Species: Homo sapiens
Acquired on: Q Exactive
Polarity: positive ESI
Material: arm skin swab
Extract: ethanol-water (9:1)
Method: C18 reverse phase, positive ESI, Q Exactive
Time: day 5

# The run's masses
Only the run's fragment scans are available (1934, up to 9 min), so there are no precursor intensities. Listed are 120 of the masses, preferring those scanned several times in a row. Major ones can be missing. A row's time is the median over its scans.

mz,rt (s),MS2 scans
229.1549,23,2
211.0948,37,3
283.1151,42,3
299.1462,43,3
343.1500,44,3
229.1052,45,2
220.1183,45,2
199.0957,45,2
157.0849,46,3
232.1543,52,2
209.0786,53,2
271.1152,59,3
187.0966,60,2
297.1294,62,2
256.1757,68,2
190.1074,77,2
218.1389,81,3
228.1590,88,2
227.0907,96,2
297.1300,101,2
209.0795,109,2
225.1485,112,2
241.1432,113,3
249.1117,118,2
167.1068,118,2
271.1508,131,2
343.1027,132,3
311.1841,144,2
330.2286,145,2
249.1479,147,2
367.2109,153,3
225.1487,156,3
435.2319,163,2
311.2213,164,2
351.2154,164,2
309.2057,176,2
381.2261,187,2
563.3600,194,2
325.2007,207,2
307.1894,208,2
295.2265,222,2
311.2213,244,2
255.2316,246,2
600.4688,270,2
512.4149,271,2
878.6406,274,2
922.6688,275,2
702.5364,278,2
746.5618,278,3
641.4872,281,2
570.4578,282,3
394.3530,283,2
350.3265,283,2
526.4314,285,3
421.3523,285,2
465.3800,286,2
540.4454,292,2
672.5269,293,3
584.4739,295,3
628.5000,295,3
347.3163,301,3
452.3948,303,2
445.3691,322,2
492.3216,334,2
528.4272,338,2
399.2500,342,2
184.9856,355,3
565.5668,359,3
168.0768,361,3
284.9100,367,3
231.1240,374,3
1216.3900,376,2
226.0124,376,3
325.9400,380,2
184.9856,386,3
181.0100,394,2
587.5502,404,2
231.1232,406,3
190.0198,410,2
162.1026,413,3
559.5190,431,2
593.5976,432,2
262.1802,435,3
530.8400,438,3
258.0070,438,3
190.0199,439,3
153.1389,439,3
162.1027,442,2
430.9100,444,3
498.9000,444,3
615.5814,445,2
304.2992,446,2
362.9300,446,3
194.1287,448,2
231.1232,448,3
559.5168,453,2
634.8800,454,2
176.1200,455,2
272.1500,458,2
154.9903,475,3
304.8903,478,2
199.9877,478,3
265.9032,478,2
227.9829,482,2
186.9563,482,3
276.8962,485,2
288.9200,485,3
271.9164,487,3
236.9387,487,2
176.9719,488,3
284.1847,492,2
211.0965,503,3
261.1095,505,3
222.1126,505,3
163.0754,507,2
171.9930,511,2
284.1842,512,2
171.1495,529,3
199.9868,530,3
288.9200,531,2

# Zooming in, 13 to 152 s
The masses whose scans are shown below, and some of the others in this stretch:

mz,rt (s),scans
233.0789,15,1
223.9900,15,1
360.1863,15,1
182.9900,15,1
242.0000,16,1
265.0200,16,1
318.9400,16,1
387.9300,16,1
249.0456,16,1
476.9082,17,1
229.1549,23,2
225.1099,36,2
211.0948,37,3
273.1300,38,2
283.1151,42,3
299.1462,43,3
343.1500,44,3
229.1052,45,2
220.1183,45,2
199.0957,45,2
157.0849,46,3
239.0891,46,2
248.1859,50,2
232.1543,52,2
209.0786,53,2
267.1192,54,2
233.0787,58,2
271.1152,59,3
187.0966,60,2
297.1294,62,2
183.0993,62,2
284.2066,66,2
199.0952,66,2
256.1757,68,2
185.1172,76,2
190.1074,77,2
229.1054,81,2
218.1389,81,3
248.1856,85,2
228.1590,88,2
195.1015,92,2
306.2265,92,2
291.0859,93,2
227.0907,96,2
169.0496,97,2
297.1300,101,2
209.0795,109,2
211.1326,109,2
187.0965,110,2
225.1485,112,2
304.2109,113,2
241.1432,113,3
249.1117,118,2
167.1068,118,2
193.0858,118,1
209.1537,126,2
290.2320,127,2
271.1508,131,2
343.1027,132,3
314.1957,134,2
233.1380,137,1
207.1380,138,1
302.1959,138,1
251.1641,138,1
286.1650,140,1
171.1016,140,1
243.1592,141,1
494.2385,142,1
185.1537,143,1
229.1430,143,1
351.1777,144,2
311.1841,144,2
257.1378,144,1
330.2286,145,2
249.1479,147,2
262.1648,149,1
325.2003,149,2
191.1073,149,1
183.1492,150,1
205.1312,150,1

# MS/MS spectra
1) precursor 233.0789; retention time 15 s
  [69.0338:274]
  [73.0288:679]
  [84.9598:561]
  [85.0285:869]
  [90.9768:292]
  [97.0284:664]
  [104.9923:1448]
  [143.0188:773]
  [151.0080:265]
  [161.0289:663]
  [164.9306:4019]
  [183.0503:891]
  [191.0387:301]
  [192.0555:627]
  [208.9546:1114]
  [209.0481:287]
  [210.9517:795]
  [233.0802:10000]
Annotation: Tentative composition C11H14NaO4+. A better scan would help confirm this.

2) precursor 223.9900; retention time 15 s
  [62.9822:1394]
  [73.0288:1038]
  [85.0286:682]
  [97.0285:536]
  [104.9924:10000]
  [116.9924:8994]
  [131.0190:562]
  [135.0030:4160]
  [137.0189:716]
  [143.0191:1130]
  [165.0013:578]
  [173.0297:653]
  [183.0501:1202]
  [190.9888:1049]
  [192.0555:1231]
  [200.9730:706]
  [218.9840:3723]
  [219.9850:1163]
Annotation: Likely inorganic or metal-containing ion. A better scan would help confirm this.

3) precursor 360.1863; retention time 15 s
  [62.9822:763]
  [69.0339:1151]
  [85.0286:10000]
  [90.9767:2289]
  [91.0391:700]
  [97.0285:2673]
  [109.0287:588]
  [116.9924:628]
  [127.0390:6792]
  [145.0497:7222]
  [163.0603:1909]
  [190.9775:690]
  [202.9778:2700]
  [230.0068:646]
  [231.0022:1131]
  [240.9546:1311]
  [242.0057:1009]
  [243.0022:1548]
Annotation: Ion C13H30NO10+, likely [M+NH4]+ of C13H26O10; structure open. A better scan would help confirm this.
Peak formulas, by exact mass: 163.0603 C6H11O5+ | 145.0497 C6H9O4+ | 127.0390 C6H7O3+ | 109.0287 C6H5O2+ | 97.0285 C5H5O2+ | 91.0391 C3H7O3+ | 85.0286 C4H5O2+ | 69.0339 C4H5O+

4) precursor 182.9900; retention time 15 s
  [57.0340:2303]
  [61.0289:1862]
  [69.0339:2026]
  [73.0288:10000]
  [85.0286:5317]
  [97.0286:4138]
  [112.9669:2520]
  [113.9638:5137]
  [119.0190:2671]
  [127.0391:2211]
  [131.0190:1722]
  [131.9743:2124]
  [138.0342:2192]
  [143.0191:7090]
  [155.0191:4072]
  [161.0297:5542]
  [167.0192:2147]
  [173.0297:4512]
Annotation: Likely inorganic or metal-containing ion. A better scan would help confirm this.

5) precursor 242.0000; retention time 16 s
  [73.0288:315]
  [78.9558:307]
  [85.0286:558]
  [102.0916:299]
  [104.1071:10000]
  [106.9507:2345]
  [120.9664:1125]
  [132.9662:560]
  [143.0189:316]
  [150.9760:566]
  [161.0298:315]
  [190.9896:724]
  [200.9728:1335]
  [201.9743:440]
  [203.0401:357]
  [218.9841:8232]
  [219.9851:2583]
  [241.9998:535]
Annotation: Likely inorganic or metal-containing ion. A better scan would help confirm this.

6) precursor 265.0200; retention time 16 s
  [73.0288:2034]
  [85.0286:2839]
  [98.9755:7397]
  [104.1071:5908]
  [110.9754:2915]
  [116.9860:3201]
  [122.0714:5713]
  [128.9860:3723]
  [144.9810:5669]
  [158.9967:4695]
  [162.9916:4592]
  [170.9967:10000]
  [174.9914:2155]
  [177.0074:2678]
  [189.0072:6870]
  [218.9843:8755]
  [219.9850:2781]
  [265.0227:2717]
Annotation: Small ions: 73.0288 C3H5O2+.

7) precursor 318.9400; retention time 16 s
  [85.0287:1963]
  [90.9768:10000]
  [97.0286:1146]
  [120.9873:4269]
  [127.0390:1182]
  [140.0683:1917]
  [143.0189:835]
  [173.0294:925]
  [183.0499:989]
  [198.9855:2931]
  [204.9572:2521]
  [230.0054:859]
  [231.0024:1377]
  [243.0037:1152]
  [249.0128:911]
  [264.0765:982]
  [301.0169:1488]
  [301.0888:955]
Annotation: Likely inorganic or metal-containing ion. A better scan would help confirm this.

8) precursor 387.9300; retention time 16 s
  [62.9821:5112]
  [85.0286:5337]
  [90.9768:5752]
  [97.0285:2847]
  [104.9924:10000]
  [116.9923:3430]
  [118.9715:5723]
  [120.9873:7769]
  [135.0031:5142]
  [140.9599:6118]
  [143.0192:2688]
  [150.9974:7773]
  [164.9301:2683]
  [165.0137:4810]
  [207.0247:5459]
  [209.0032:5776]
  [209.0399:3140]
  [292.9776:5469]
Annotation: Small ions: 85.0286 C4H5O2+.

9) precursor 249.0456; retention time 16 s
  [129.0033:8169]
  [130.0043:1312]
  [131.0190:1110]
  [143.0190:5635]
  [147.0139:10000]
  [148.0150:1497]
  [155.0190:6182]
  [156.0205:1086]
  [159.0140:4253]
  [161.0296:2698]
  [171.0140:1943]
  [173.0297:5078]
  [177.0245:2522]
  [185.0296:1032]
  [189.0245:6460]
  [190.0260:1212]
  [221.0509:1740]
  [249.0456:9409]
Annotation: Precursor loses CO to 221.0509, C2H4O2 to 189.0245, CH2O2 + H2O to 185.0296.

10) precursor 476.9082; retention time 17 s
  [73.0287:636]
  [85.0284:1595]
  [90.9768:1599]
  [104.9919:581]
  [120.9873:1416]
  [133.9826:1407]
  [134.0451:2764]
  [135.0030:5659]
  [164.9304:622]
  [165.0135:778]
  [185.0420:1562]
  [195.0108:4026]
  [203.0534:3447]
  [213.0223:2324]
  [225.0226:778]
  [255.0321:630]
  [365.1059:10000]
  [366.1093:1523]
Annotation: Small ions: 85.0284 C4H5O2+, 73.0287 C3H5O2+.

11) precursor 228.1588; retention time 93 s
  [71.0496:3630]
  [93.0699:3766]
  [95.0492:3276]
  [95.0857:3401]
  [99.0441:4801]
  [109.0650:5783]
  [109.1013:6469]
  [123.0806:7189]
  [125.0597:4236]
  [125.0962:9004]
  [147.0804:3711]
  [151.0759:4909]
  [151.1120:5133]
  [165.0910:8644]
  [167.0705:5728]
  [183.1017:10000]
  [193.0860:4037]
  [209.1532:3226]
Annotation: Ion C12H22NO3+, likely [M+NH4]+ of C12H18O3; structure open.
Peak formulas, by exact mass: 183.1017 C10H15O3+ loss of C2H7N | 165.0910 C10H13O2+ | 151.1120 C10H15O+ loss of C2H7NO2 | 151.0759 C9H11O2+ | 147.0804 C10H11O+ | 125.0962 C8H13O+ | 125.0597 C7H9O2+ | 123.0806 C8H11O+ | 109.1013 C8H13+ | 109.0650 C7H9O+ | 99.0441 C5H7O2+ | 95.0857 C7H11+ | 95.0492 C6H7O+ | 93.0699 C7H9+ | 71.0496 C4H7O+

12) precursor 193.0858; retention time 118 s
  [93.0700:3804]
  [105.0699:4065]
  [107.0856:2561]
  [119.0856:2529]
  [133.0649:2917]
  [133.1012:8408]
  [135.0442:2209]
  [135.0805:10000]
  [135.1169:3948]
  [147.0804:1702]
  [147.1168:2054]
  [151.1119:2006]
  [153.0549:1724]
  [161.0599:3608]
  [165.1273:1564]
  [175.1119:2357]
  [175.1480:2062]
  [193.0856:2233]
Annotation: Precursor loses CH4O to 161.0599, C2H4O2 to 133.0649, C2H2O3 to 119.0856, C3H2O3 to 107.0856. Ranked ion formulas (unconfirmed): C11H13O3+, score 0.88. Assuming C11H13O3+: fragments: 161.0599 C10H9O2+, 153.0549 C8H9O3+, 147.0804 C10H11O+, 135.0805 C9H11O+, 135.0442 C8H7O2+, 133.0649 C9H9O+, 119.0856 C9H11+, 107.0856 C8H11+, 105.0699 C8H9+, 93.0700 C7H9+. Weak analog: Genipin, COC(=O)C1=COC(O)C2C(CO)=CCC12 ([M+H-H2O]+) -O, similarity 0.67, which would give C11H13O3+.

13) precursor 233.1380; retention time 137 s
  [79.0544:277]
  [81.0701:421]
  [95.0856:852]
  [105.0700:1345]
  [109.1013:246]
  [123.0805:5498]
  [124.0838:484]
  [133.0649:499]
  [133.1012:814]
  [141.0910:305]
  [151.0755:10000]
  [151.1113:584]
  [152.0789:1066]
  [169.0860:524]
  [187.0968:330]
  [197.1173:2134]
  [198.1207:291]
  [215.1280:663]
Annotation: Ion C11H21O5+, likely [M+H]+ of C11H20O5; structure open.
Peak formulas, by exact mass: 215.1280 C11H19O4+ loss of H2O | 197.1173 C11H17O3+ loss of 2 H2O | 169.0860 C9H13O3+ | 151.1113 C10H15O+ | 151.0755 C9H11O2+ | 133.1012 C10H13+ | 133.0649 C9H9O+ | 123.0805 C8H11O+ | 105.0700 C8H9+ | 95.0856 C7H11+ | 81.0701 C6H9+

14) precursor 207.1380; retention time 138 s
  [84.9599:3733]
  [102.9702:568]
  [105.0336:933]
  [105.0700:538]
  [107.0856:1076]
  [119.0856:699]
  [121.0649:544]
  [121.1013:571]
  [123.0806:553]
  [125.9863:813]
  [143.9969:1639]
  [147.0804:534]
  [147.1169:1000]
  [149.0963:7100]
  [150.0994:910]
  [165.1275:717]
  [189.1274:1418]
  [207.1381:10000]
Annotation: Composition C13H19O2+; not identified further.
Peak formulas, by exact mass: 207.1381 C13H19O2+ precursor | 189.1274 C13H17O+ loss of H2O | 165.1275 C11H17O+ loss of C2H2O | 149.0963 C10H13O+ loss of C3H6O | 147.1169 C11H15+ loss of C2H4O2 | 147.0804 C10H11O+ loss of C3H8O | 123.0806 C8H11O+ loss of C5H8O | 121.1013 C9H13+ loss of C4H6O2 | 121.0649 C8H9O+ loss of C5H10O | 119.0856 C9H11+ loss of C4H8O2 | 107.0856 C8H11+ | 105.0700 C8H9+ | 105.0336 C7H5O+

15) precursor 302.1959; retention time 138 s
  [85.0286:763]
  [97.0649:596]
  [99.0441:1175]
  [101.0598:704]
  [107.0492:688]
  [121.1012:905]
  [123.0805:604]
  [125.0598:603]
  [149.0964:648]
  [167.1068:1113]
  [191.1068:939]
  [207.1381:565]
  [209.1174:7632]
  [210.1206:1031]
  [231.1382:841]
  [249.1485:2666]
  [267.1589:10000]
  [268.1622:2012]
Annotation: Ion C15H28NO5+, likely [M+NH4]+ of C15H24O5; structure open.
Peak formulas, by exact mass: 267.1589 C15H23O4+ loss of H2O + NH3 | 249.1485 C15H21O3+ loss of 2 H2O + NH3 | 231.1382 C15H19O2+ | 209.1174 C12H17O3+ | 207.1381 C13H19O2+ | 191.1068 C12H15O2+ | 167.1068 C10H15O2+ | 149.0964 C10H13O+ | 125.0598 C7H9O2+ | 123.0805 C8H11O+ | 121.1012 C9H13+ | 107.0492 C7H7O+ | 101.0598 C5H9O2+ | 99.0441 C5H7O2+ | 97.0649 C6H9O+ | 85.0286 C4H5O2+

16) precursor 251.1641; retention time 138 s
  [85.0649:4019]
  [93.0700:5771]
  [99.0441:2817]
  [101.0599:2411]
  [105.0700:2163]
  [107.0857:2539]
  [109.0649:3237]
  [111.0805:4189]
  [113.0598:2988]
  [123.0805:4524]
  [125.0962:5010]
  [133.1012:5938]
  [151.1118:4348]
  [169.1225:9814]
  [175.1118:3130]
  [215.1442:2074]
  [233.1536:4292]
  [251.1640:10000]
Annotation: Composition C15H23O3+; not identified further.
Peak formulas, by exact mass: 251.1640 C15H23O3+ precursor | 233.1536 C15H21O2+ loss of H2O | 215.1442 C15H19O+ loss of 2 H2O | 175.1118 C12H15O+ loss of C3H8O2 | 169.1225 C10H17O2+ loss of C5H6O | 151.1118 C10H15O+ | 133.1012 C10H13+ | 125.0962 C8H13O+ | 123.0805 C8H11O+ | 113.0598 C6H9O2+ | 111.0805 C7H11O+ | 109.0649 C7H9O+ | 107.0857 C8H11+ | 105.0700 C8H9+ | 101.0599 C5H9O2+ | 99.0441 C5H7O2+ | 93.0700 C7H9+ | 85.0649 C5H9O+

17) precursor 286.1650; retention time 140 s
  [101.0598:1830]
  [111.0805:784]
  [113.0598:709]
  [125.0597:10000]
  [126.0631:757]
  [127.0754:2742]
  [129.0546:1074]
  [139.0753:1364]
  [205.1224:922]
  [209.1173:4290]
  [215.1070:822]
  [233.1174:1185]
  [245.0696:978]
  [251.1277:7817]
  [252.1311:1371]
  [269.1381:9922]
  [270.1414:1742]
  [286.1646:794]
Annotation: Ion C14H24NO5+, likely [M+NH4]+ of C14H20O5; structure open.
Chance of each structure for C14H20O5 [M+NH4]+: 0.47 CC1(C2CCC(C3(C)CCC(=O)O3)O2)CCC(=O)O1 | 0.53 none of these
Peak formulas, by exact mass: 286.1646 C14H24NO5+ precursor | 269.1381 C14H21O5+ loss of NH3 | 251.1277 C14H19O4+ loss of H2O + NH3 | 233.1174 C14H17O3+ loss of 2 H2O + NH3 | 215.1070 C14H15O2+ | 209.1173 C12H17O3+ loss of C2H7NO2 | 205.1224 C13H17O2+ | 139.0753 C8H11O2+ | 129.0546 C6H9O3+ | 127.0754 C7H11O2+ | 125.0597 C7H9O2+ | 113.0598 C6H9O2+ | 111.0805 C7H11O+ | 101.0598 C5H9O2+

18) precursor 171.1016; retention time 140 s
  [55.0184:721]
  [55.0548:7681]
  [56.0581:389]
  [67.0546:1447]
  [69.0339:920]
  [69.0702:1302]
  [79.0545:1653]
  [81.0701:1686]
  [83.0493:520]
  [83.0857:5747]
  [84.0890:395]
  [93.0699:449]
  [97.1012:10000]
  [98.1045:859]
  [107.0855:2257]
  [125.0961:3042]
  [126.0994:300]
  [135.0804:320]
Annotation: Composition C9H15O3+; not identified further. Class: Lactones.
Peak formulas, by exact mass: 125.0961 C8H13O+ loss of CH2O2 | 107.0855 C8H11+ loss of CH2O2 + H2O | 97.1012 C7H13+ loss of C2H2O3 | 93.0699 C7H9+ loss of C2H6O3 | 83.0857 C6H11+ loss of C3H4O3 | 83.0493 C5H7O+ loss of C4H8O2 | 81.0701 C6H9+ loss of C3H6O3 | 79.0545 C6H7+ loss of C3H8O3 | 69.0702 C5H9+ | 69.0339 C4H5O+ | 67.0546 C5H7+ | 55.0548 C4H7+ | 55.0184 C3H3O+

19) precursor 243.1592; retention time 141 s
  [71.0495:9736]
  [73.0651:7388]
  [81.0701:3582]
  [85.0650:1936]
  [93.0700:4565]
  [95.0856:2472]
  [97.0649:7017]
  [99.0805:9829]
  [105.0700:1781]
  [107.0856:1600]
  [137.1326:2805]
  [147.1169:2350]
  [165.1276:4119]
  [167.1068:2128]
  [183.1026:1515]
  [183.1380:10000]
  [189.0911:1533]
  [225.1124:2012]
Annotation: Ion C13H23O4+, likely [M+H]+ of C13H22O4; structure open.
Peak formulas, by exact mass: 183.1380 C11H19O2+ loss of C2H4O2 | 183.1026 C10H15O3+ loss of C3H8O | 167.1068 C10H15O2+ loss of C3H8O2 | 165.1276 C11H17O+ loss of C2H6O3 | 147.1169 C11H15+ | 137.1326 C10H17+ | 107.0856 C8H11+ | 105.0700 C8H9+ | 99.0805 C6H11O+ | 97.0649 C6H9O+ | 95.0856 C7H11+ | 93.0700 C7H9+ | 85.0650 C5H9O+ | 81.0701 C6H9+ | 73.0651 C4H9O+ | 71.0495 C4H7O+

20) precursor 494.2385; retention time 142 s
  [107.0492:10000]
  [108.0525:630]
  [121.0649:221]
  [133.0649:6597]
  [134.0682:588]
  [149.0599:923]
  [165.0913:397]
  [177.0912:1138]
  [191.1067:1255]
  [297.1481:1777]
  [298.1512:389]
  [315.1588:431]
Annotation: Neutral formula C25H32O9 ([M+NH4]+); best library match 1,7-bis(4-hydroxyphenyl)-5-[(2R,3R,4S,5S,6R)-3,4,5-trihydroxy-6-(hydroxymethyl)oxan-2-yl]oxyheptan-3-one, SMILES c1(CCC(=O)CC(CCc2ccc(O)cc2)OC2OC(CO)C(O)C(O)C2O)ccc(O)cc1. Regioisomers cannot be ruled out by MS2. (Phenylpropanoids and polyketides > Diarylheptanoids).
Peak formulas, by exact mass: 315.1588 C19H23O4+ | 297.1481 C19H21O3+ | 191.1067 C12H15O2+ | 177.0912 C11H13O2+ | 165.0913 C10H13O2+ | 149.0599 C9H9O2+ | 133.0649 C9H9O+ | 121.0649 C8H9O+ | 107.0492 C7H7O+

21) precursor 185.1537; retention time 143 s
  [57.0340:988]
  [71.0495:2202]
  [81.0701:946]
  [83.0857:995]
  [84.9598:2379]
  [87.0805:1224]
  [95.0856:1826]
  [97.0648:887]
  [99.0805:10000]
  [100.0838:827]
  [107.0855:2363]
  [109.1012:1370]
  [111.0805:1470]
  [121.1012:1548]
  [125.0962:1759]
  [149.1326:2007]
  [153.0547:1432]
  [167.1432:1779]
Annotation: Ion C11H21O2+, likely [M+H]+ of C11H20O2; structure open.
Peak formulas, by exact mass: 167.1432 C11H19O+ loss of H2O | 149.1326 C11H17+ loss of 2 H2O | 125.0962 C8H13O+ loss of C3H8O | 121.1012 C9H13+ | 111.0805 C7H11O+ loss of C4H10O | 109.1012 C8H13+ loss of C3H8O2 | 107.0855 C8H11+ | 99.0805 C6H11O+ loss of C5H10O | 97.0648 C6H9O+ loss of C5H12O | 95.0856 C7H11+ loss of C4H10O2 | 87.0805 C5H11O+ loss of C6H10O | 83.0857 C6H11+ | 81.0701 C6H9+ | 71.0495 C4H7O+ | 57.0340 C3H5O+

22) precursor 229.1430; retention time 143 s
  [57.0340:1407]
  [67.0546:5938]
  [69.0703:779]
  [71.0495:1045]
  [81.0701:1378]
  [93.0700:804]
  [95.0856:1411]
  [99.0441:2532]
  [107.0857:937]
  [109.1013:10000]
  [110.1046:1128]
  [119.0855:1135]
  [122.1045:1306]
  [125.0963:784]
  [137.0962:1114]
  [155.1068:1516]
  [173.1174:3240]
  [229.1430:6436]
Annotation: Ion C12H21O4+, likely [M+H]+ of C12H20O4; structure open.
Peak formulas, by exact mass: 229.1430 C12H21O4+ precursor | 173.1174 C9H17O3+ loss of C3H4O | 155.1068 C9H15O2+ loss of C3H6O2 | 137.0962 C9H13O+ loss of C3H8O3 | 125.0963 C8H13O+ | 119.0855 C9H11+ | 109.1013 C8H13+ | 107.0857 C8H11+ | 99.0441 C5H7O2+ | 95.0856 C7H11+ | 93.0700 C7H9+ | 81.0701 C6H9+ | 71.0495 C4H7O+ | 69.0703 C5H9+ | 67.0546 C5H7+ | 57.0340 C3H5O+

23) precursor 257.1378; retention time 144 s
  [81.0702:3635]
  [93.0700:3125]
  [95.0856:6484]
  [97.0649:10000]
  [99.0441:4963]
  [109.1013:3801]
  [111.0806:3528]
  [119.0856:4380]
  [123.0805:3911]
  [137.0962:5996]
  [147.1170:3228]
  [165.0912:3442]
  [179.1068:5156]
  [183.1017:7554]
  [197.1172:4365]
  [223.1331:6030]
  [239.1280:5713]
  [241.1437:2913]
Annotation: Tentative composition C13H21O5+.
Peak formulas, by exact mass: 239.1280 C13H19O4+ loss of H2O | 197.1172 C11H17O3+ loss of C2H4O2 | 183.1017 C10H15O3+ loss of C3H6O2 | 179.1068 C11H15O2+ loss of C2H6O3 | 165.0912 C10H13O2+ loss of C3H8O3 | 147.1170 C11H15+ | 137.0962 C9H13O+ | 123.0805 C8H11O+ | 119.0856 C9H11+ | 111.0806 C7H11O+ | 109.1013 C8H13+ | 99.0441 C5H7O2+ | 97.0649 C6H9O+ | 95.0856 C7H11+ | 93.0700 C7H9+ | 81.0702 C6H9+

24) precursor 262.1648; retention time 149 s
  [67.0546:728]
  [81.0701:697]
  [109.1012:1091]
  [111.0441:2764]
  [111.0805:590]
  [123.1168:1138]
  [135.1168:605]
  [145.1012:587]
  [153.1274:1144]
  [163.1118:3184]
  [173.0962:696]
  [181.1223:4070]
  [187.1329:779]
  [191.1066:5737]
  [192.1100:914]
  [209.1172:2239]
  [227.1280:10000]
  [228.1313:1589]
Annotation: Ion C12H24NO5+, likely [M+NH4]+ of C12H20O5; structure open.
Peak formulas, by exact mass: 227.1280 C12H19O4+ loss of H2O + NH3 | 209.1172 C12H17O3+ loss of 2 H2O + NH3 | 191.1066 C12H15O2+ | 187.1329 C10H19O3+ loss of C2H5NO2 | 181.1223 C11H17O2+ | 173.0962 C12H13O+ | 163.1118 C11H15O+ | 153.1274 C10H17O+ | 145.1012 C11H13+ | 135.1168 C10H15+ | 123.1168 C9H15+ | 111.0805 C7H11O+ | 111.0441 C6H7O2+ | 109.1012 C8H13+ | 81.0701 C6H9+ | 67.0546 C5H7+

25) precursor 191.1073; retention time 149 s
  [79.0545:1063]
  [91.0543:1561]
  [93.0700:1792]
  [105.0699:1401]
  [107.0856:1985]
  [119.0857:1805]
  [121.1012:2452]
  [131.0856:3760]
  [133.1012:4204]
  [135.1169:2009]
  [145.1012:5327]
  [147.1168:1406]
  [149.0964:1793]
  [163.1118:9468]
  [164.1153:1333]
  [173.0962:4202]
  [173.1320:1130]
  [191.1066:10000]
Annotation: Composition C12H15O2+; not identified further. May be an in-source fragment.
Peak formulas, by exact mass: 191.1066 C12H15O2+ precursor | 173.0962 C12H13O+ loss of H2O | 163.1118 C11H15O+ loss of CO | 149.0964 C10H13O+ loss of C2H2O | 147.1168 C11H15+ loss of CO2 | 145.1012 C11H13+ loss of CH2O2 | 135.1169 C10H15+ loss of C2O2 | 133.1012 C10H13+ loss of C2H2O2 | 131.0856 C10H11+ loss of C2H4O2 | 121.1012 C9H13+ loss of C3H2O2 | 119.0857 C9H11+ loss of C3H4O2 | 107.0856 C8H11+ loss of C4H4O2 | 105.0699 C8H9+ loss of C4H6O2 | 93.0700 C7H9+ loss of C5H6O2 | 91.0543 C7H7+ | 79.0545 C6H7+

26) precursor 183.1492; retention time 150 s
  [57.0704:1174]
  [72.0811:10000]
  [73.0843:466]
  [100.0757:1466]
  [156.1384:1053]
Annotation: Composition C10H19N2O+; not identified further.
Peak formulas, by exact mass: 156.1384 C9H18NO+ loss of HCN | 100.0757 C5H10NO+ loss of C5H9N | 72.0811 C4H10N+ | 57.0704 C4H9+

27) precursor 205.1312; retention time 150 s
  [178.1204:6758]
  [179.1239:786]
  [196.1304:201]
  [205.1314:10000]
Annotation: Composition C10H18N2NaO+; not identified further.
Peak formulas, by exact mass: 205.1314 C10H18N2NaO+ precursor | 178.1204 C9H17NNaO+ loss of HCN

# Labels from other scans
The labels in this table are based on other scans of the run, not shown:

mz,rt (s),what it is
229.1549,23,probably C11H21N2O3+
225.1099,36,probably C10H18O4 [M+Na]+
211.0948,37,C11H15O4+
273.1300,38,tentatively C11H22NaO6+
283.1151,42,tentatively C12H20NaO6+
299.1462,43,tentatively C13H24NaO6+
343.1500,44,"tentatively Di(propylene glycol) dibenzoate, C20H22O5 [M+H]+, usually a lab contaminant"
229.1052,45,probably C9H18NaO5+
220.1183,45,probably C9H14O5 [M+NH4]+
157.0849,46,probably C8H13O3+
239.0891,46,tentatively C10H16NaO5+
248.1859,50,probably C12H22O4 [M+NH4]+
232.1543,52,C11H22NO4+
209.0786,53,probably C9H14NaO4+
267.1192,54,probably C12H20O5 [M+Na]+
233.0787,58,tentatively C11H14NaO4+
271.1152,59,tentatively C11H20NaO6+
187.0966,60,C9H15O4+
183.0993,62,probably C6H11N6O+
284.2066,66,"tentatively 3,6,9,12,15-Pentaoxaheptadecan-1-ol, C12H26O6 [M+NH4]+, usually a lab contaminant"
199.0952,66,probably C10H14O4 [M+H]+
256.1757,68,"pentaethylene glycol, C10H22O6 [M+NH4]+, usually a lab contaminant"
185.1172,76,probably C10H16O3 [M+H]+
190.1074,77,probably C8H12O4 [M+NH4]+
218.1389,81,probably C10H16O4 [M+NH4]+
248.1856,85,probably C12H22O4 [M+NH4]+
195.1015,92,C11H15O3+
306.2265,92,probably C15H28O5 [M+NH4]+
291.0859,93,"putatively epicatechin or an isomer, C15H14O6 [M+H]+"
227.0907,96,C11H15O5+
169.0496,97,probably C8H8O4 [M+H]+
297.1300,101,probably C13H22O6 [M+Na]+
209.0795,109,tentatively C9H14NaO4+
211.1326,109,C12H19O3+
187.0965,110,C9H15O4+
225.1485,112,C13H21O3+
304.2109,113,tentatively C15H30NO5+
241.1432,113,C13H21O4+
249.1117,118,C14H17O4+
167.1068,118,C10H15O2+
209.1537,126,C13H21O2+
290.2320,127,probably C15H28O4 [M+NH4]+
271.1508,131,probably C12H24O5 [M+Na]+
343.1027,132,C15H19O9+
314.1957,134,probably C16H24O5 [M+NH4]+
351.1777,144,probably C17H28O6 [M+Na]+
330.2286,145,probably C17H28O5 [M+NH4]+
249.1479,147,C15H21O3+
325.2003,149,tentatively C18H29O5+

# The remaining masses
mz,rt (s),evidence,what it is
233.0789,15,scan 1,tentatively C11H14NaO4+
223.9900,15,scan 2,probably an inorganic or metal-containing ion
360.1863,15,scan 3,probably C13H26O10 [M+NH4]+
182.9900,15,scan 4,probably an inorganic or metal-containing ion
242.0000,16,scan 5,probably an inorganic or metal-containing ion
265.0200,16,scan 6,unassigned
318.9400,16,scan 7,probably an inorganic or metal-containing ion
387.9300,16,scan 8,unassigned
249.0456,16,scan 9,unassigned
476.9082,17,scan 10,unassigned
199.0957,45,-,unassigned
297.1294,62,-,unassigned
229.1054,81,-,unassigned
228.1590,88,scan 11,probably C12H18O3 [M+NH4]+
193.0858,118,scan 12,unassigned
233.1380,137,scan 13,probably C11H20O5 [M+H]+
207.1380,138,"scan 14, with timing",probably [M+H-2H2O]+ of the molecule that gives 243.1592 (C13H22O4)
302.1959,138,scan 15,probably C15H24O5 [M+NH4]+
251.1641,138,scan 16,C15H23O3+
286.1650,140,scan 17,probably C14H20O5 [M+NH4]+
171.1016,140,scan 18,C9H15O3+
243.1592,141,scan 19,probably C13H22O4 [M+H]+
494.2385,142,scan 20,"putatively 1,7-bis(4-hydroxyphenyl)-5-[(2R,3R,4S,5S,6R)-3,4,5-trihydroxy-6-(hydroxymethyl)oxan-2-yl]oxyheptan-3-one or an isomer, C25H32O9 [M+NH4]+"
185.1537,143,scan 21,probably C11H20O2 [M+H]+
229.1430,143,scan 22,probably C12H20O4 [M+H]+
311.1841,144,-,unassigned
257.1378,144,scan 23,tentatively C13H21O5+
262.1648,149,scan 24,probably C12H20O5 [M+NH4]+
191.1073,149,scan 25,C12H15O2+
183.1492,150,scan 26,C10H19N2O+
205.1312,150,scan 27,C10H18N2NaO+

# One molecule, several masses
- At 141 s, 2 masses probably come from one molecule, C13H22O4: 243.1592 [M+H]+ and 207.1380 [M+H-2H2O]+.